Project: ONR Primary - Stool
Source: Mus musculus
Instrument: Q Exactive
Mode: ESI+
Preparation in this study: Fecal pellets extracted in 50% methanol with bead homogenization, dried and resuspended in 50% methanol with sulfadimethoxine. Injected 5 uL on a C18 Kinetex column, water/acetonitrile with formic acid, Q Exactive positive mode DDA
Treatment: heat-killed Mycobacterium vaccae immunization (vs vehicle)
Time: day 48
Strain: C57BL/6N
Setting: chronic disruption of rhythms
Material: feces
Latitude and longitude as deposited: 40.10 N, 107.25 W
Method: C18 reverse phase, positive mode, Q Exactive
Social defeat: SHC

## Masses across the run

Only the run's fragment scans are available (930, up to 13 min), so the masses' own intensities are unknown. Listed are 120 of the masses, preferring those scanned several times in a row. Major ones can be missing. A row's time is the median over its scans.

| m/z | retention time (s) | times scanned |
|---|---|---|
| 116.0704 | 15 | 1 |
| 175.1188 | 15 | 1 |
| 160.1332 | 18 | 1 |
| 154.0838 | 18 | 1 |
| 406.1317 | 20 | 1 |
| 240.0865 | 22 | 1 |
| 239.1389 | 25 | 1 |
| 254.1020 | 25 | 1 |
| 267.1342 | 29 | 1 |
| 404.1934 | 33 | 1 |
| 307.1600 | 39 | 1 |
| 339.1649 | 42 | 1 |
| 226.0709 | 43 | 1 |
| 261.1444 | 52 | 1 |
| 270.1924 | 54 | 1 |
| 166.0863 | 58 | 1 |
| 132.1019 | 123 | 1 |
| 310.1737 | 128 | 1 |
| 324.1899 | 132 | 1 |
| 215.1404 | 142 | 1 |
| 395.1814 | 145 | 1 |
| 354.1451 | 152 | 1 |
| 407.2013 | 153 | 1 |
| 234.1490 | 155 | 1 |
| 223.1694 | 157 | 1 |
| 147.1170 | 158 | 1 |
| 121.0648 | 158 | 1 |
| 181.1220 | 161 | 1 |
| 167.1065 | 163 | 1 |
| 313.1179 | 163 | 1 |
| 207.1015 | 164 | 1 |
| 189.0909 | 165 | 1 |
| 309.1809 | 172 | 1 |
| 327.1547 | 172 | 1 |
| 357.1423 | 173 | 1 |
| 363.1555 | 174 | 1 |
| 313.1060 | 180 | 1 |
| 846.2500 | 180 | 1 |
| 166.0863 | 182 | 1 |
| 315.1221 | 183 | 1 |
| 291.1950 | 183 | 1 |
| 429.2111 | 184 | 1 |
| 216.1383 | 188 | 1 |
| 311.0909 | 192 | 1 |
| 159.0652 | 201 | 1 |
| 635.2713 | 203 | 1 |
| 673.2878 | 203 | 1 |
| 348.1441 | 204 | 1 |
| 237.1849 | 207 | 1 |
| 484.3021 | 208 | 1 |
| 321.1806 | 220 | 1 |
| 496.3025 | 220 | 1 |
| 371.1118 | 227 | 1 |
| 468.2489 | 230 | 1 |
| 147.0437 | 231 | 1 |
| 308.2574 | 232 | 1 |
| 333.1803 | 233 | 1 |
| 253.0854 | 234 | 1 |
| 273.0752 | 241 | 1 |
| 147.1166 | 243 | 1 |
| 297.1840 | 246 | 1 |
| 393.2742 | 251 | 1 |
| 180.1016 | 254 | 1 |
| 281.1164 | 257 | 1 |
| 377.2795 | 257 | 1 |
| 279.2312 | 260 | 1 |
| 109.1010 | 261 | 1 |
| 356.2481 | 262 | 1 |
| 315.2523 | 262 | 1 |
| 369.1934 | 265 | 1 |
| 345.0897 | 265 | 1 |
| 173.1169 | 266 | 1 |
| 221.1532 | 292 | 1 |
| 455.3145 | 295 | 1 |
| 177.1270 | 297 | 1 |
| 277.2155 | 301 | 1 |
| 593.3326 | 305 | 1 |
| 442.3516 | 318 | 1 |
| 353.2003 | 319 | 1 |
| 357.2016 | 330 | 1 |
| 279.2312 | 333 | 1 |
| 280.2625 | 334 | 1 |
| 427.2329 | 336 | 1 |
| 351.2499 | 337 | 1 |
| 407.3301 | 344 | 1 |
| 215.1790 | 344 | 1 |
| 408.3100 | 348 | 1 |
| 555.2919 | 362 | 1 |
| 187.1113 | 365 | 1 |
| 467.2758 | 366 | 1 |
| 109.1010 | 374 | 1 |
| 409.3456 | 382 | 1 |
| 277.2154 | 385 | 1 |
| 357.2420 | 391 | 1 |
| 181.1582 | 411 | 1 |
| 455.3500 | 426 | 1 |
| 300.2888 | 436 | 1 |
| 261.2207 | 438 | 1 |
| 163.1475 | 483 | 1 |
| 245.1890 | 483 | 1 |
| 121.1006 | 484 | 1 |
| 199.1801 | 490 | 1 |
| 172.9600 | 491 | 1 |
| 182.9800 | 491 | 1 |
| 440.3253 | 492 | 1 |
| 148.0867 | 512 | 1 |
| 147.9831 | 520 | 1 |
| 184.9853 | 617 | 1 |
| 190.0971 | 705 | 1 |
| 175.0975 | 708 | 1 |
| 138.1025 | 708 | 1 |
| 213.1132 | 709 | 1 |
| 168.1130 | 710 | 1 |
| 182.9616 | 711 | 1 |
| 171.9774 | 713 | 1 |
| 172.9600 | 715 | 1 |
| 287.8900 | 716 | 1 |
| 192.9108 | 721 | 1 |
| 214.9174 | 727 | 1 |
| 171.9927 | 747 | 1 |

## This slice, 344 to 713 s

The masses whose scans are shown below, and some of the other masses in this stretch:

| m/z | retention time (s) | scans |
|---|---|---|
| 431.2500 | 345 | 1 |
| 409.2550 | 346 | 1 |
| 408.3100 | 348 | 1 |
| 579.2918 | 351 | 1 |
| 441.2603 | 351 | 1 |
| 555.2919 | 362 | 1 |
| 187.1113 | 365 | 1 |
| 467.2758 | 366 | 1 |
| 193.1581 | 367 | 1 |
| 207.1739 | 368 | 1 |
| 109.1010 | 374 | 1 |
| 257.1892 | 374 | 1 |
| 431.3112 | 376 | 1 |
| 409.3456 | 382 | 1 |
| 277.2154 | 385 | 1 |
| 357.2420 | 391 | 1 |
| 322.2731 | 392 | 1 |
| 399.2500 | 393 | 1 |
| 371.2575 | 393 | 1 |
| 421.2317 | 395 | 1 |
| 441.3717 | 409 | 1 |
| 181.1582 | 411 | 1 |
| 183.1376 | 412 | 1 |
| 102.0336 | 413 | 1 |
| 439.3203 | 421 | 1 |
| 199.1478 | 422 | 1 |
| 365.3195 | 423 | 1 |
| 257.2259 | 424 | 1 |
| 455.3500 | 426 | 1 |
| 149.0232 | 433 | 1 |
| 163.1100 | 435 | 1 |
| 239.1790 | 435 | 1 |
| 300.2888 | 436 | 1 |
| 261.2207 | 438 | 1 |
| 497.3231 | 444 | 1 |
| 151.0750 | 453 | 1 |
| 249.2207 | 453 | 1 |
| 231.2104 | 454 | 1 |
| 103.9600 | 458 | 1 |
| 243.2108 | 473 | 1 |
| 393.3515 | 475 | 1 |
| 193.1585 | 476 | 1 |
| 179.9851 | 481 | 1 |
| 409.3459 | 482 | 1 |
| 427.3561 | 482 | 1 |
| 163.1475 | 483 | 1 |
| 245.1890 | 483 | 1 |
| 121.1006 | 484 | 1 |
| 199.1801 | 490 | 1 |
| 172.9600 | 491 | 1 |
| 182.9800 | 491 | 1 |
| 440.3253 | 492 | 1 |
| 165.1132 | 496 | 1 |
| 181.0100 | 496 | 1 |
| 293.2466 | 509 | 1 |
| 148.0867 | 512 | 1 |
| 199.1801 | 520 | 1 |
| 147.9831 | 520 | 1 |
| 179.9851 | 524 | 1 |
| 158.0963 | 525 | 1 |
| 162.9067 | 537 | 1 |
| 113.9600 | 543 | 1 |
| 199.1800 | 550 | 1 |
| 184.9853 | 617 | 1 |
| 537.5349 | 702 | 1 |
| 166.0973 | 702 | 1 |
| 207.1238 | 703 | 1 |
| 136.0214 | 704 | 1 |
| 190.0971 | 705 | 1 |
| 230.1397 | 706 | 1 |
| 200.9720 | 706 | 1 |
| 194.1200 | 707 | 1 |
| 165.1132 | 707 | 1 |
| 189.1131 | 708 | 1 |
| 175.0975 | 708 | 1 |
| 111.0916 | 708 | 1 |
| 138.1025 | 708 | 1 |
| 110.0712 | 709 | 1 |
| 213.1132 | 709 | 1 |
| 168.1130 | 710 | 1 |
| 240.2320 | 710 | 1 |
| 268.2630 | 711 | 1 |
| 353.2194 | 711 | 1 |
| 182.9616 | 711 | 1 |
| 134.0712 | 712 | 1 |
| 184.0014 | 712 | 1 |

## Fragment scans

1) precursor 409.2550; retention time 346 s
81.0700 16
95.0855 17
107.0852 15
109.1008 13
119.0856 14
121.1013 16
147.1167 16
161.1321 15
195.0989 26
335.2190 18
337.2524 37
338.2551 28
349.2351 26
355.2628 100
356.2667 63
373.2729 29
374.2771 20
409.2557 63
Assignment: Mass differences fit C2H4O2 to 349.2351. By mass alone: 161.1321 C12H17+, 147.1167 C11H15+, 121.1013 C9H13+, 119.0856 C9H11+, 109.1008 C8H13+, 107.0852 C8H11+, 95.0855 C7H11+, 81.0700 C6H9+.

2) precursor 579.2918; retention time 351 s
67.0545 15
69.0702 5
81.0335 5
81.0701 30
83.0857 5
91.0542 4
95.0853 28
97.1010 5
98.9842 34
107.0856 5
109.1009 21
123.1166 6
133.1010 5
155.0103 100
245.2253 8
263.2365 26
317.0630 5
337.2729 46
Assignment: Best ion formula, uncertain: C27H48O11P+. Likely class: Glycerophospholipids.
Annotated peaks:
67.0545 C5H7+
69.0702 C5H9+
81.0335 C5H5O+
81.0701 C6H9+
83.0857 C6H11+
91.0542 C7H7+
95.0853 C7H11+
97.1010 C7H13+
98.9842 H4O4P+
107.0856 C8H11+
109.1009 C8H13+
123.1166 C9H15+
133.1010 C10H13+
155.0103 C3H8O5P+
245.2253 C18H29+
263.2365 C18H31O+
317.0630 C9H18O10P+
337.2729 C21H37O3+

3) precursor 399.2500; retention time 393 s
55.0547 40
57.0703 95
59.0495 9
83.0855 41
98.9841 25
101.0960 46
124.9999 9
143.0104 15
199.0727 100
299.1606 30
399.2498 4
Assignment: Tri(butoxyethyl)phosphate, CCCCOCCOP(=O)(OCCOCCCC)OCCOCCCC; C18H39O7P, [M+H]+. No standard was run. Likely class: Organic phosphoric acids and derivatives.
Ranked candidates for C18H39O7P [M+H]+:
Tri(butoxyethyl)phosphate, CCCCOCCOP(=O)(OCCOCCCC)OCCOCCCC, p=97%
something else, p=3%
Annotated peaks:
55.0547 C4H7+
57.0703 C4H9+
59.0495 C3H7O+
83.0855 C6H11+
98.9841 H4O4P+
101.0960 C6H13O+
124.9999 C2H6O4P+
143.0104 C2H8O5P+
199.0727 C6H16O5P+
299.1606 C12H28O6P+ (C6H12O lost)
399.2498 C18H40O7P+ precursor

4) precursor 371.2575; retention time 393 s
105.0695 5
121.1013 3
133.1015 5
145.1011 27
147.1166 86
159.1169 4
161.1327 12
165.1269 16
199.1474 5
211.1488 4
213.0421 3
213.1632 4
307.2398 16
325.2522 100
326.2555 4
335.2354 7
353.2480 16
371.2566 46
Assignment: Ion formula C24H35O3+; adduct and structure open. Likely class: Steroids and steroid derivatives.
Annotated peaks:
105.0695 C8H9+
133.1015 C10H13+
145.1011 C11H13+
147.1166 C11H15+
161.1327 C12H17+
165.1269 C11H17O+
199.1474 C15H19+ (C9H16O3 lost)
211.1488 C16H19+ (C8H16O3 lost)
213.1632 C16H21+ (C8H14O3 lost)
325.2522 C23H33O+ (CH2O2 lost)
335.2354 C24H31O+ (2 H2O lost)
353.2480 C24H33O2+ (H2O lost)
371.2566 C24H35O3+ precursor

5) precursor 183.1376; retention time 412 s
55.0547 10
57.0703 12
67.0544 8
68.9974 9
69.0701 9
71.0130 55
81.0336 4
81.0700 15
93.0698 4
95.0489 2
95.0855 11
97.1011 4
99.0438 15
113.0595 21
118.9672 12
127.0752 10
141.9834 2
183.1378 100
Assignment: Likely formula C11H18O2 ([M+H]+, ion C11H19O2+).
Ranked candidates for C11H18O2 [M+H]+:
2-hexyl-2,3-dihydropyran-4-one, CCCCCCC1CC(=O)C=CO1, p=18%
4-hexyl-3-hydroxycyclopent-2-en-1-one, CCCCCCC1CC(=O)C=C1O, p=4%
3-methyl-2-pentyl-2,3-dihydropyran-4-one, CCCCCC1OC=CC(=O)C1C, p=4%
2-methyl-2-pentyl-3H-pyran-4-one, CCCCCC1(C)CC(=O)C=CO1, p=4%
something else, p=70%
Annotated peaks:
55.0547 C4H7+ (C7H12O2 lost)
57.0703 C4H9+ (C7H10O2 lost)
67.0544 C5H7+ (C6H12O2 lost)
68.9974 C3HO2+ (C8H18 lost)
69.0701 C5H9+ (C6H10O2 lost)
71.0130 C3H3O2+ (C8H16 lost)
81.0336 C5H5O+ (C6H14O lost)
81.0700 C6H9+ (C5H10O2 lost)
93.0698 C7H9+ (C4H10O2 lost)
95.0855 C7H11+ (C4H8O2 lost)
97.1011 C7H13+ (C4H6O2 lost)
99.0438 C5H7O2+ (C6H12 lost)
113.0595 C6H9O2+ (C5H10 lost)
127.0752 C7H11O2+ (C4H8 lost)
183.1378 C11H19O2+ precursor

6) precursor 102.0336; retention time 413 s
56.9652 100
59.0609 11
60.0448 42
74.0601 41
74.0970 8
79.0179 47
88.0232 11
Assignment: No annotation.

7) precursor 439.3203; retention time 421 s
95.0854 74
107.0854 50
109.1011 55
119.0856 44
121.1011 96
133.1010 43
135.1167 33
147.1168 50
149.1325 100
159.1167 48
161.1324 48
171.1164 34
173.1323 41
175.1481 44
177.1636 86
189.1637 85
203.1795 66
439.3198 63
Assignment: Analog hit: 3-Hydroxy-11-ursen-28,13-olide | CC1CCC23CCC4(C)C5(C)CCC6C(C)(C)C(O)CCC6(C)C5C=CC4(OC2=O)C3C1C | [M+H]+ | delta -16.0313 | -CH4. Formula C29H42O3, [M+H]+. The scaffold is a hypothesis.
Annotated peaks:
95.0854 C7H11+
107.0854 C8H11+
109.1011 C8H13+
119.0856 C9H11+
121.1011 C9H13+
133.1010 C10H13+
135.1167 C10H15+
147.1168 C11H15+
149.1325 C11H17+
159.1167 C12H15+
161.1324 C12H17+
171.1164 C13H15+
173.1323 C13H17+
175.1481 C13H19+
177.1636 C13H21+
189.1637 C14H21+
203.1795 C15H23+
439.3198 C29H43O3+ precursor

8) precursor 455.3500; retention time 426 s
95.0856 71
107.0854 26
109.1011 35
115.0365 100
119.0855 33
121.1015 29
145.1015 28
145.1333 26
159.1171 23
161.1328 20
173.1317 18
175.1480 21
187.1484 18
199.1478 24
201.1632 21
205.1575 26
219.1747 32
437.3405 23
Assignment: Ion formula C30H47O3+; adduct and structure open. Likely class: Prenol lipids.
Annotated peaks:
95.0856 C7H11+
107.0854 C8H11+
109.1011 C8H13+
119.0855 C9H11+
121.1015 C9H13+
145.1015 C11H13+
159.1171 C12H15+
161.1328 C12H17+
173.1317 C13H17+
175.1480 C13H19+
187.1484 C14H19+
199.1478 C15H19+
201.1632 C15H21+
219.1747 C15H23O+
437.3405 C30H45O2+ (H2O lost)

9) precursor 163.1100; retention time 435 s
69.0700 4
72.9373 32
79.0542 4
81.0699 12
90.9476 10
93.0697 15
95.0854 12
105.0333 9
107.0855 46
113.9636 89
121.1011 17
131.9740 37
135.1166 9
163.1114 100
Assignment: Best ion formula, uncertain: C11H15O+.

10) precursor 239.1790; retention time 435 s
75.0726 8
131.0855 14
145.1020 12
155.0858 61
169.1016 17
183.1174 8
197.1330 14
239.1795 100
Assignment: Ion formula C18H23+; adduct and structure open.
Annotated peaks:
131.0855 C10H11+ (C8H12 lost)
145.1020 C11H13+ (C7H10 lost)
155.0858 C12H11+ (C6H12 lost)
169.1016 C13H13+ (C5H10 lost)
183.1174 C14H15+ (C4H8 lost)
197.1330 C15H17+ (C3H6 lost)
239.1795 C18H23+ precursor

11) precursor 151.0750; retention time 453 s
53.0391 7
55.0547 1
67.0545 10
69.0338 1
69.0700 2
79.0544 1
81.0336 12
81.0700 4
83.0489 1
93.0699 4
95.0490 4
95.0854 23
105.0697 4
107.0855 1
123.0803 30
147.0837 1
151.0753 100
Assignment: Likely formula C9H10O2 ([M+H]+, ion C9H11O2+).
Ranked candidates for C9H10O2 [M+H]+:
2-Ethyl-4-(2-furanyl)-2-propenal, CCC(C=O)=Cc1ccco1, p=12%
2-methyl-3-(3-methylfuran-2-yl)prop-2-enal, CC(C=O)=Cc1occc1C, p=6%
something else, p=82%
Annotated peaks:
53.0391 C4H5+ (C5H6O2 lost)
67.0545 C5H7+ (C4H4O2 lost)
69.0338 C4H5O+ (C5H6O lost)
69.0700 C5H9+ (C4H2O2 lost)
79.0544 C6H7+ (C3H4O2 lost)
81.0336 C5H5O+ (C4H6O lost)
81.0700 C6H9+ (C3H2O2 lost)
93.0699 C7H9+ (C2H2O2 lost)
95.0490 C6H7O+ (C3H4O lost)
95.0854 C7H11+ (C2O2 lost)
105.0697 C8H9+ (CH2O2 lost)
107.0855 C8H11+ (CO2 lost)
123.0803 C8H11O+ (CO lost)
151.0753 C9H11O2+ precursor

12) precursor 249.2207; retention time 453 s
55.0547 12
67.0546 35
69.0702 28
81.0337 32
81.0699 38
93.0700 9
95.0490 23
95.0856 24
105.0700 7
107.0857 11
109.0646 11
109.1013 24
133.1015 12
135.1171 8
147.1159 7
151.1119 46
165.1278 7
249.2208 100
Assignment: Ion formula C17H29O+; adduct and structure open.
Annotated peaks:
55.0547 C4H7+ (C13H22O lost)
67.0546 C5H7+ (C12H22O lost)
69.0702 C5H9+ (C12H20O lost)
81.0337 C5H5O+ (C12H24 lost)
81.0699 C6H9+ (C11H20O lost)
93.0700 C7H9+ (C10H20O lost)
95.0490 C6H7O+ (C11H22 lost)
95.0856 C7H11+ (C10H18O lost)
105.0700 C8H9+ (C9H20O lost)
107.0857 C8H11+ (C9H18O lost)
109.0646 C7H9O+ (C10H20 lost)
109.1013 C8H13+ (C9H16O lost)
133.1015 C10H13+ (C7H16O lost)
135.1171 C10H15+ (C7H14O lost)
147.1159 C11H15+ (C6H14O lost)
151.1119 C10H15O+ (C7H14 lost)
165.1278 C11H17O+ (C6H12 lost)
249.2208 C17H29O+ precursor

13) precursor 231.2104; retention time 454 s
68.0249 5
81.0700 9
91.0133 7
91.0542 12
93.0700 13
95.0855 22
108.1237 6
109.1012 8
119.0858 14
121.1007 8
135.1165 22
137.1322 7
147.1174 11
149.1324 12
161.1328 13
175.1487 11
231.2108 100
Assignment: Ion formula C17H27+; adduct and structure open.
Ranked candidates for C17H28O [M+H-H2O]+:
OC1(C2CCC3CCCCC3C2)C2CCCCC21, p=5%
8-(cyclohepten-1-yl)spiro[4.5]decan-8-ol, OC1(C2=CCCCCC2)CCC2(CCCC2)CC1, p=5%
di(cycloocten-1-yl)methanol, OC(C1=CCCCCCC1)C1=CCCCCCC1, p=4%
something else, p=86%
Annotated peaks:
81.0700 C6H9+ (C11H18 lost)
91.0542 C7H7+ (C10H20 lost)
93.0700 C7H9+ (C10H18 lost)
95.0855 C7H11+ (C10H16 lost)
109.1012 C8H13+ (C9H14 lost)
119.0858 C9H11+ (C8H16 lost)
121.1007 C9H13+ (C8H14 lost)
135.1165 C10H15+ (C7H12 lost)
137.1322 C10H17+ (C7H10 lost)
147.1174 C11H15+ (C6H12 lost)
149.1324 C11H17+ (C6H10 lost)
161.1328 C12H17+ (C5H10 lost)
175.1487 C13H19+ (C4H8 lost)
231.2108 C17H27+ precursor

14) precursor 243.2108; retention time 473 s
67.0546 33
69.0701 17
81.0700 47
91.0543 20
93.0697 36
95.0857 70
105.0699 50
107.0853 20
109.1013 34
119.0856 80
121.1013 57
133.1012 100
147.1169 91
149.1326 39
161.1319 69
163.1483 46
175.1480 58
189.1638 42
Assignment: Ion formula C18H27+; adduct and structure open.
Annotated peaks:
67.0546 C5H7+ (C13H20 lost)
69.0701 C5H9+ (C13H18 lost)
81.0700 C6H9+ (C12H18 lost)
91.0543 C7H7+ (C11H20 lost)
93.0697 C7H9+ (C11H18 lost)
95.0857 C7H11+ (C11H16 lost)
105.0699 C8H9+ (C10H18 lost)
107.0853 C8H11+ (C10H16 lost)
109.1013 C8H13+ (C10H14 lost)
119.0856 C9H11+ (C9H16 lost)
121.1013 C9H13+ (C9H14 lost)
133.1012 C10H13+ (C8H14 lost)
147.1169 C11H15+ (C7H12 lost)
149.1326 C11H17+ (C7H10 lost)
161.1319 C12H17+ (C6H10 lost)
163.1483 C12H19+ (C6H8 lost)
175.1480 C13H19+ (C5H8 lost)
189.1638 C14H21+ (C4H6 lost)

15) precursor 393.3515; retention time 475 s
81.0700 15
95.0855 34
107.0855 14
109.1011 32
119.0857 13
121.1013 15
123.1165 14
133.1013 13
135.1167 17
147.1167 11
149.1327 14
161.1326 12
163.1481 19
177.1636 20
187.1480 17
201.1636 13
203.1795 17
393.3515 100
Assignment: Ion formula C29H45+; adduct and structure open.
Annotated peaks:
81.0700 C6H9+
95.0855 C7H11+
107.0855 C8H11+
109.1011 C8H13+
119.0857 C9H11+
121.1013 C9H13+
123.1165 C9H15+
133.1013 C10H13+
135.1167 C10H15+
147.1167 C11H15+
149.1327 C11H17+
161.1326 C12H17+
163.1481 C12H19+
177.1636 C13H21+
187.1480 C14H19+
201.1636 C15H21+ (C14H24 lost)
203.1795 C15H23+ (C14H22 lost)
393.3515 C29H45+ precursor

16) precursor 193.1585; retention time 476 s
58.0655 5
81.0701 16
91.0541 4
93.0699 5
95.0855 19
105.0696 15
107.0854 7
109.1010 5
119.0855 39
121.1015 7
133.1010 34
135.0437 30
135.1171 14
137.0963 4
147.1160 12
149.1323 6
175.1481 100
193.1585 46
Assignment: Ion formula C13H21O+; adduct and structure open.
Annotated peaks:
81.0701 C6H9+ (C7H12O lost)
93.0699 C7H9+ (C6H12O lost)
95.0855 C7H11+ (C6H10O lost)
105.0696 C8H9+ (C5H12O lost)
107.0854 C8H11+ (C5H10O lost)
109.1010 C8H13+ (C5H8O lost)
119.0855 C9H11+ (C4H10O lost)
121.1015 C9H13+ (C4H8O lost)
133.1010 C10H13+ (C3H8O lost)
135.1171 C10H15+ (C3H6O lost)
147.1160 C11H15+ (C2H6O lost)
149.1323 C11H17+ (C2H4O lost)
175.1481 C13H19+ (H2O lost)
193.1585 C13H21O+ precursor

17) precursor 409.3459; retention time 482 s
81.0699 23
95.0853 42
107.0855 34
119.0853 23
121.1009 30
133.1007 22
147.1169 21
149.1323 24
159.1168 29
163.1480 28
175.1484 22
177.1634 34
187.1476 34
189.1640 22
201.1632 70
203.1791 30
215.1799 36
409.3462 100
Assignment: Ion formula C29H45O+; adduct and structure open.
Annotated peaks:
81.0699 C6H9+
95.0853 C7H11+
107.0855 C8H11+
119.0853 C9H11+
121.1009 C9H13+
133.1007 C10H13+
147.1169 C11H15+
149.1323 C11H17+
159.1168 C12H15+
163.1480 C12H19+
175.1484 C13H19+
177.1634 C13H21+
187.1476 C14H19+
189.1640 C14H21+
201.1632 C15H21+
203.1791 C15H23+
215.1799 C16H23+ (C13H22O lost)
409.3462 C29H45O+ precursor

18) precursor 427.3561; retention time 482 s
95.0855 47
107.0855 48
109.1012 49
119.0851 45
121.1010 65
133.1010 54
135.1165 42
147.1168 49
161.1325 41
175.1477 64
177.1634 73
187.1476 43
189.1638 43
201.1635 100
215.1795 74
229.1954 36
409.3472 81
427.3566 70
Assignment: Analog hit: Maslinic acid | CC1(C)CCC2(C(=O)O)CCC3(C)C(=CCC4C5(C)CC(O)C(O)C(C)(C)C5CCC43C)C2C1 | [M+H-H2O]+ | delta -27.9949 | -CO. Ion formula C29H47O2+. The formula is firmer than the structure.
Annotated peaks:
95.0855 C7H11+
107.0855 C8H11+
109.1012 C8H13+
119.0851 C9H11+
121.1010 C9H13+
133.1010 C10H13+
135.1165 C10H15+
147.1168 C11H15+
161.1325 C12H17+
175.1477 C13H19+
187.1476 C14H19+
189.1638 C14H21+
201.1635 C15H21+
215.1795 C16H23+
229.1954 C17H25+ (C12H22O2 lost)
409.3472 C29H45O+ (H2O lost)
427.3566 C29H47O2+ precursor

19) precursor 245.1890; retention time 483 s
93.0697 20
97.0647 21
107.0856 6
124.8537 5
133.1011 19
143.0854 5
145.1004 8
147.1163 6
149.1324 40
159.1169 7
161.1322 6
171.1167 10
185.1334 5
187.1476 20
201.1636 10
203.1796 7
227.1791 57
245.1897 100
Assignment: Ion formula C17H25O+; adduct and structure open.
Annotated peaks:
93.0697 C7H9+ (C10H16O lost)
97.0647 C6H9O+ (C11H16 lost)
107.0856 C8H11+ (C9H14O lost)
133.1011 C10H13+ (C7H12O lost)
143.0854 C11H11+ (C6H14O lost)
145.1004 C11H13+ (C6H12O lost)
147.1163 C11H15+ (C6H10O lost)
149.1324 C11H17+ (C6H8O lost)
159.1169 C12H15+ (C5H10O lost)
161.1322 C12H17+ (C5H8O lost)
171.1167 C13H15+ (C4H10O lost)
187.1476 C14H19+ (C3H6O lost)
201.1636 C15H21+ (C2H4O lost)
203.1796 C15H23+ (C2H2O lost)
227.1791 C17H23+ (H2O lost)
245.1897 C17H25O+ precursor

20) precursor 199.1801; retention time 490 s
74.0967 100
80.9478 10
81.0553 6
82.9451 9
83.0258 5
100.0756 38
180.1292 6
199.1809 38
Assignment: Likely formula C11H22N2O ([M+H]+, ion C11H23N2O+). Likely class: Organic carbonic acids and derivatives.
Ranked candidates for C11H22N2O [M+H]+:
3-cyclohexyl-1,1-diethylurea, CCN(CC)C(=O)NC1CCCCC1, p=27%
something else, p=73%
Annotated peaks:
74.0967 C4H12N+ (C7H11NO lost)
100.0756 C5H10NO+ (C6H13N lost)
199.1809 C11H23N2O+ precursor

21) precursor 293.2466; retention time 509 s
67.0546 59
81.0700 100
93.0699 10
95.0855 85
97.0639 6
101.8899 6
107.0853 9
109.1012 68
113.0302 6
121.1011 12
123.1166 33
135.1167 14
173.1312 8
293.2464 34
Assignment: Ion formula C19H33O2+; adduct and structure open. Likely class: Fatty Acyls.
Annotated peaks:
67.0546 C5H7+
81.0700 C6H9+
93.0699 C7H9+
95.0855 C7H11+ (C12H22O2 lost)
97.0639 C6H9O+ (C13H24O lost)
107.0853 C8H11+ (C11H22O2 lost)
109.1012 C8H13+ (C11H20O2 lost)
121.1011 C9H13+ (C10H20O2 lost)
123.1166 C9H15+ (C10H18O2 lost)
135.1167 C10H15+ (C9H18O2 lost)
293.2464 C19H33O2+ precursor

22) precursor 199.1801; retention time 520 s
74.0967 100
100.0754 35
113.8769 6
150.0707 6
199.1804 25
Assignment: Likely formula C11H22N2O ([M+H]+, ion C11H23N2O+). Likely class: Organic carbonic acids and derivatives.
Ranked candidates for C11H22N2O [M+H]+:
3-cyclohexyl-1,1-diethylurea, CCN(CC)C(=O)NC1CCCCC1, p=40%
something else, p=60%
Annotated peaks:
74.0967 C4H12N+ (C7H11NO lost)
100.0754 C5H10NO+ (C6H13N lost)
199.1804 C11H23N2O+ precursor

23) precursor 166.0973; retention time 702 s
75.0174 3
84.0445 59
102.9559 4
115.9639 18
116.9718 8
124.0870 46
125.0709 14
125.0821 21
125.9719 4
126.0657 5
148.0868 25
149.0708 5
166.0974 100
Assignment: Ion formula C8H12N3O+; adduct and structure open.
Annotated peaks:
84.0445 C4H6NO+ (C4H6N2 lost)
124.0870 C6H10N3+ (C2H2O lost)
125.0709 C6H9N2O+ (C2H3N lost)
126.0657 C5H8N3O+ (C3H4 lost)
148.0868 C8H10N3+ (H2O lost)
149.0708 C8H9N2O+ (NH3 lost)
166.0974 C8H12N3O+ precursor

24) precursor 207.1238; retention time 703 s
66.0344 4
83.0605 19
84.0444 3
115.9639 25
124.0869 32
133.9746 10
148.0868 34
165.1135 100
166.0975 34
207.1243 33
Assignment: Ion formula C10H15N4O+; adduct and structure open.
Annotated peaks:
83.0605 C4H7N2+ (C6H8N2O lost)
124.0869 C6H10N3+ (C4H5NO lost)
148.0868 C8H10N3+ (C2H5NO lost)
165.1135 C8H13N4+ (C2H2O lost)
166.0975 C8H12N3O+ (C2H3N lost)
207.1243 C10H15N4O+ precursor

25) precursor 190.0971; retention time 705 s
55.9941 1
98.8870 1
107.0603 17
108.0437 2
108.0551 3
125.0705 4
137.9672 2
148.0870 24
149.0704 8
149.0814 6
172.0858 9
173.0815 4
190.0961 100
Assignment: Ion formula C10H12N3O+; adduct and structure open.
Annotated peaks:
107.0603 C6H7N2+ (C4H5NO lost)
108.0437 C6H6NO+ (C4H6N2 lost)
108.0551 C5H6N3+ (C5H6O lost)
125.0705 C6H9N2O+ (C4H3N lost)
148.0870 C8H10N3+ (C2H2O lost)
149.0704 C8H9N2O+ (C2H3N lost)
172.0858 C10H10N3+ (H2O lost)
190.0961 C10H12N3O+ precursor

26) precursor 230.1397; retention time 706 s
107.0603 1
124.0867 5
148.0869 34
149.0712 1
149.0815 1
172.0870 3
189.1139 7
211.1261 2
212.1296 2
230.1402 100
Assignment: Ion formula C12H16N5+; adduct and structure open. Likely class: Diazines.
Annotated peaks:
107.0603 C6H7N2+ (C6H9N3 lost)
124.0867 C6H10N3+ (C6H6N2 lost)
148.0869 C8H10N3+ (C4H6N2 lost)
172.0870 C10H10N3+ (C2H6N2 lost)
189.1139 C10H13N4+ (C2H3N lost)
230.1402 C12H16N5+ precursor

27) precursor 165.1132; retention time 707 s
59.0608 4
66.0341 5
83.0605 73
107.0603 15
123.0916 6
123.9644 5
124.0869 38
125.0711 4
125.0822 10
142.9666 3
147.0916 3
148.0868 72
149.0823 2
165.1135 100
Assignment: Ion formula C8H13N4+; adduct and structure open.
Annotated peaks:
59.0608 C2H7N2+ (C6H6N2 lost)
66.0341 C4H4N+ (C4H9N3 lost)
83.0605 C4H7N2+ (C4H6N2 lost)
107.0603 C6H7N2+ (C2H6N2 lost)
123.0916 C7H11N2+ (CH2N2 lost)
124.0869 C6H10N3+ (C2H3N lost)
125.0822 C5H9N4+ (C3H4 lost)
148.0868 C8H10N3+ (NH3 lost)
165.1135 C8H13N4+ precursor

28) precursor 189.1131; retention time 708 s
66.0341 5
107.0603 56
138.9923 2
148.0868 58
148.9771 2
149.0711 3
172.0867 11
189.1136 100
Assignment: Ion formula C10H13N4+; adduct and structure open. Possibly formed in the source.
Annotated peaks:
66.0341 C4H4N+ (C6H9N3 lost)
107.0603 C6H7N2+ (C4H6N2 lost)
148.0868 C8H10N3+ (C2H3N lost)
172.0867 C10H10N3+ (NH3 lost)
189.1136 C10H13N4+ precursor

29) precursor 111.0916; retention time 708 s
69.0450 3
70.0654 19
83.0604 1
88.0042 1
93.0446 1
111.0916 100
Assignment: Ion formula C6H11N2+; adduct and structure open.
Annotated peaks:
69.0450 C3H5N2+ (C3H6 lost)
70.0654 C4H8N+ (C2H3N lost)
83.0604 C4H7N2+ (C2H4 lost)
111.0916 C6H11N2+ precursor

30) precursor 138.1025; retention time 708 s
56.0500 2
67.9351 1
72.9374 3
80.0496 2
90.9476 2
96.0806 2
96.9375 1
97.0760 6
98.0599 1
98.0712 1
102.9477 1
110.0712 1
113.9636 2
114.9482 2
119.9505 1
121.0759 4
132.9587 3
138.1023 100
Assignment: Ion formula C7H12N3+; adduct and structure open.
Annotated peaks:
56.0500 C3H6N+ (C4H6N2 lost)
80.0496 C5H6N+ (C2H6N2 lost)
96.0806 C6H10N+ (CH2N2 lost)
97.0760 C5H9N2+ (C2H3N lost)
98.0712 C4H8N3+ (C3H4 lost)
110.0712 C5H8N3+ (C2H4 lost)
121.0759 C7H9N2+ (NH3 lost)
138.1023 C7H12N3+ precursor

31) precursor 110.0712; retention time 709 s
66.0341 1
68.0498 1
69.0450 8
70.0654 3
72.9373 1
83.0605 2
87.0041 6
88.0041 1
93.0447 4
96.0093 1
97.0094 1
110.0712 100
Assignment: Ion formula C5H8N3+; adduct and structure open.
Annotated peaks:
66.0341 C4H4N+ (CH4N2 lost)
68.0498 C4H6N+ (CH2N2 lost)
69.0450 C3H5N2+ (C2H3N lost)
70.0654 C4H8N+ (CN2 lost)
83.0605 C4H7N2+ (HCN lost)
93.0447 C5H5N2+ (NH3 lost)
110.0712 C5H8N3+ precursor

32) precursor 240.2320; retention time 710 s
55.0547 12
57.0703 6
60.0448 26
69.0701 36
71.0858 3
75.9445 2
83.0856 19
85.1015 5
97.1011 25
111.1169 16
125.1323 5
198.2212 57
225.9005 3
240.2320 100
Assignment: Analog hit: N-(10-hydroxy-10-methylundecyl)acetamide | CC(=O)NCCCCCCCCCC(C)(C)O | [M+H-H2O]+ | delta +14.0157 | +CH2. Ion formula C15H30NO+. Suggests one more CH2 (methylated form or homolog). The link is tentative.
Annotated peaks:
55.0547 C4H7+ (C11H23NO lost)
57.0703 C4H9+ (C11H21NO lost)
60.0448 C2H6NO+ (C13H24 lost)
69.0701 C5H9+ (C10H21NO lost)
71.0858 C5H11+ (C10H19NO lost)
83.0856 C6H11+ (C9H19NO lost)
85.1015 C6H13+ (C9H17NO lost)
97.1011 C7H13+ (C8H17NO lost)
111.1169 C8H15+ (C7H15NO lost)
125.1323 C9H17+ (C6H13NO lost)
198.2212 C13H28N+ (C2H2O lost)
240.2320 C15H30NO+ precursor

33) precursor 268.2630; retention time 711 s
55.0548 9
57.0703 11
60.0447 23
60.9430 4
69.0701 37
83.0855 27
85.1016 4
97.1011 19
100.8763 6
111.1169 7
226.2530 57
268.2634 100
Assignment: Ion formula C17H34NO+; adduct and structure open.
Annotated peaks:
55.0548 C4H7+
57.0703 C4H9+
60.0447 C2H6NO+
69.0701 C5H9+ (C12H25NO lost)
83.0855 C6H11+ (C11H23NO lost)
85.1016 C6H13+ (C11H21NO lost)
97.1011 C7H13+ (C10H21NO lost)
111.1169 C8H15+ (C9H19NO lost)
226.2530 C15H32N+ (C2H2O lost)
268.2634 C17H34NO+ precursor

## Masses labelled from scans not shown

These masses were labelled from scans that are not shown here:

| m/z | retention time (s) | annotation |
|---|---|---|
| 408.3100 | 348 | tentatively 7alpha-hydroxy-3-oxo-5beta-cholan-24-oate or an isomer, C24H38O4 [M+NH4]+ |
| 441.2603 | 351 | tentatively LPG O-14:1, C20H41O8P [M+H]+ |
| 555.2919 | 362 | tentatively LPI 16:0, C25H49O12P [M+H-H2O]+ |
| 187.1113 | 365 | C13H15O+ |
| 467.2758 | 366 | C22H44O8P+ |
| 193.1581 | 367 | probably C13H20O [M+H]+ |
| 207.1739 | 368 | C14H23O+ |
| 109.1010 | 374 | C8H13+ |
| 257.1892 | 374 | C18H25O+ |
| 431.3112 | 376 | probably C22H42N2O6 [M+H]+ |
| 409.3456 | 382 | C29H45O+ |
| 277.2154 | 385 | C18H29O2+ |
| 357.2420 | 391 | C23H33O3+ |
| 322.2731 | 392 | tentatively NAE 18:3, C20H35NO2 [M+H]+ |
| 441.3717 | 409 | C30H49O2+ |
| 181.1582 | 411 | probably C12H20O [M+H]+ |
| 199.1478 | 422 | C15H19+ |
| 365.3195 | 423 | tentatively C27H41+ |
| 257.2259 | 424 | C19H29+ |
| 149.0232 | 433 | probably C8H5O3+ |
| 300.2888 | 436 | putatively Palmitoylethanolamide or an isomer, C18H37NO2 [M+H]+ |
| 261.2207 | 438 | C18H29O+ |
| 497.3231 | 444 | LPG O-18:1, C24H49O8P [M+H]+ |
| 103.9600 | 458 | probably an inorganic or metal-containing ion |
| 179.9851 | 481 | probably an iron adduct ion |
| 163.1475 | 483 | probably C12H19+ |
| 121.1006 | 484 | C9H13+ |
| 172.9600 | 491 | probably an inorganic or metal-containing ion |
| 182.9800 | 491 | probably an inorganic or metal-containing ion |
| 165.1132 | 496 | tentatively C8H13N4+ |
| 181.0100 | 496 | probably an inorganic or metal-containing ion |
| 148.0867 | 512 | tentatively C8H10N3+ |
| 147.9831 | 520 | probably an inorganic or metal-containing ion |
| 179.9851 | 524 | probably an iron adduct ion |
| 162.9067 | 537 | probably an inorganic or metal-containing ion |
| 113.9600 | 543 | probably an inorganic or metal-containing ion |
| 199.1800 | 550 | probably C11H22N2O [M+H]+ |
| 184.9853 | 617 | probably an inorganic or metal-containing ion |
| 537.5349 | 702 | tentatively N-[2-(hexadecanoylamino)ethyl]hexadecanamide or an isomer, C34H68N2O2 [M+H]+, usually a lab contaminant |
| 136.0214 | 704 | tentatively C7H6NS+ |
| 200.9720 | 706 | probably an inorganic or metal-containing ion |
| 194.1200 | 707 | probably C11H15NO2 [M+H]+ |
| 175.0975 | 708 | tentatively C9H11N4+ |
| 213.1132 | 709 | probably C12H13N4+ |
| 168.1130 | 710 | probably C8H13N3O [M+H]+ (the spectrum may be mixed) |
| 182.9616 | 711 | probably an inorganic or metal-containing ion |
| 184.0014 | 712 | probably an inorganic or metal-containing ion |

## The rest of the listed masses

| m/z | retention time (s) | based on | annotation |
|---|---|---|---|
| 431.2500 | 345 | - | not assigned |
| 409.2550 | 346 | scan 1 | not assigned |
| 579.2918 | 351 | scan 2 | tentatively C27H48O11P+ |
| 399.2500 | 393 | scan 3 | Tri(butoxyethyl)phosphate, C18H39O7P [M+H]+, usually a lab contaminant |
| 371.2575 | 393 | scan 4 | C24H35O3+ |
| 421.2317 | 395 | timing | probably [M+Na]+ of the molecule that gives 399.2500 (Tri(butoxyethyl)phosphate), usually a lab contaminant |
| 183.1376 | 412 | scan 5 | probably C11H18O2 [M+H]+ |
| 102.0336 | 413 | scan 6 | not assigned |
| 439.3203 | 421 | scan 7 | probably C29H42O3 [M+H]+ |
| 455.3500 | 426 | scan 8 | C30H47O3+ |
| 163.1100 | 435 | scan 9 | tentatively C11H15O+ |
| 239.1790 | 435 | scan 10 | C18H23+ |
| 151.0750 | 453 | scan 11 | probably C9H10O2 [M+H]+ |
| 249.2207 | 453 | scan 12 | C17H29O+ |
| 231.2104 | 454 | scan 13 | C17H27+ |
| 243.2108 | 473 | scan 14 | C18H27+ |
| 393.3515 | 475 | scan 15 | C29H45+ |
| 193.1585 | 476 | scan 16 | C13H21O+ |
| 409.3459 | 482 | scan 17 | C29H45O+ |
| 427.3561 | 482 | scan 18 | C29H47O2+ |
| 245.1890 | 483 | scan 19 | C17H25O+ |
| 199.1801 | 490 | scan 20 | probably C11H22N2O [M+H]+ |
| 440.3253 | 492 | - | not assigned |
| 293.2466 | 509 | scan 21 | C19H33O2+ |
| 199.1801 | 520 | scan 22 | probably C11H22N2O [M+H]+ |
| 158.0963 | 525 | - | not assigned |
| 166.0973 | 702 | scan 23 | C8H12N3O+ |
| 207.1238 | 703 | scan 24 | C10H15N4O+ |
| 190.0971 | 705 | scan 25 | C10H12N3O+ |
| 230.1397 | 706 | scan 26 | C12H16N5+ |
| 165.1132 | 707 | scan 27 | C8H13N4+ |
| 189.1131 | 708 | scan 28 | C10H13N4+ |
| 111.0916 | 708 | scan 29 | C6H11N2+ |
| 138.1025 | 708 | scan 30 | C7H12N3+ |
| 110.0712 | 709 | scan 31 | C5H8N3+ |
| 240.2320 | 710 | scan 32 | C15H30NO+ |
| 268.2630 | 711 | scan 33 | C17H34NO+ |
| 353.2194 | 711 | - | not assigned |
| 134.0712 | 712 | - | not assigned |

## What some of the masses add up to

- At 393 s, 2 masses probably come from one molecule, Tri(butoxyethyl)phosphate (C18H39O7P), usually a lab contaminant: 399.2500 [M+H]+ and 421.2317 [M+Na]+.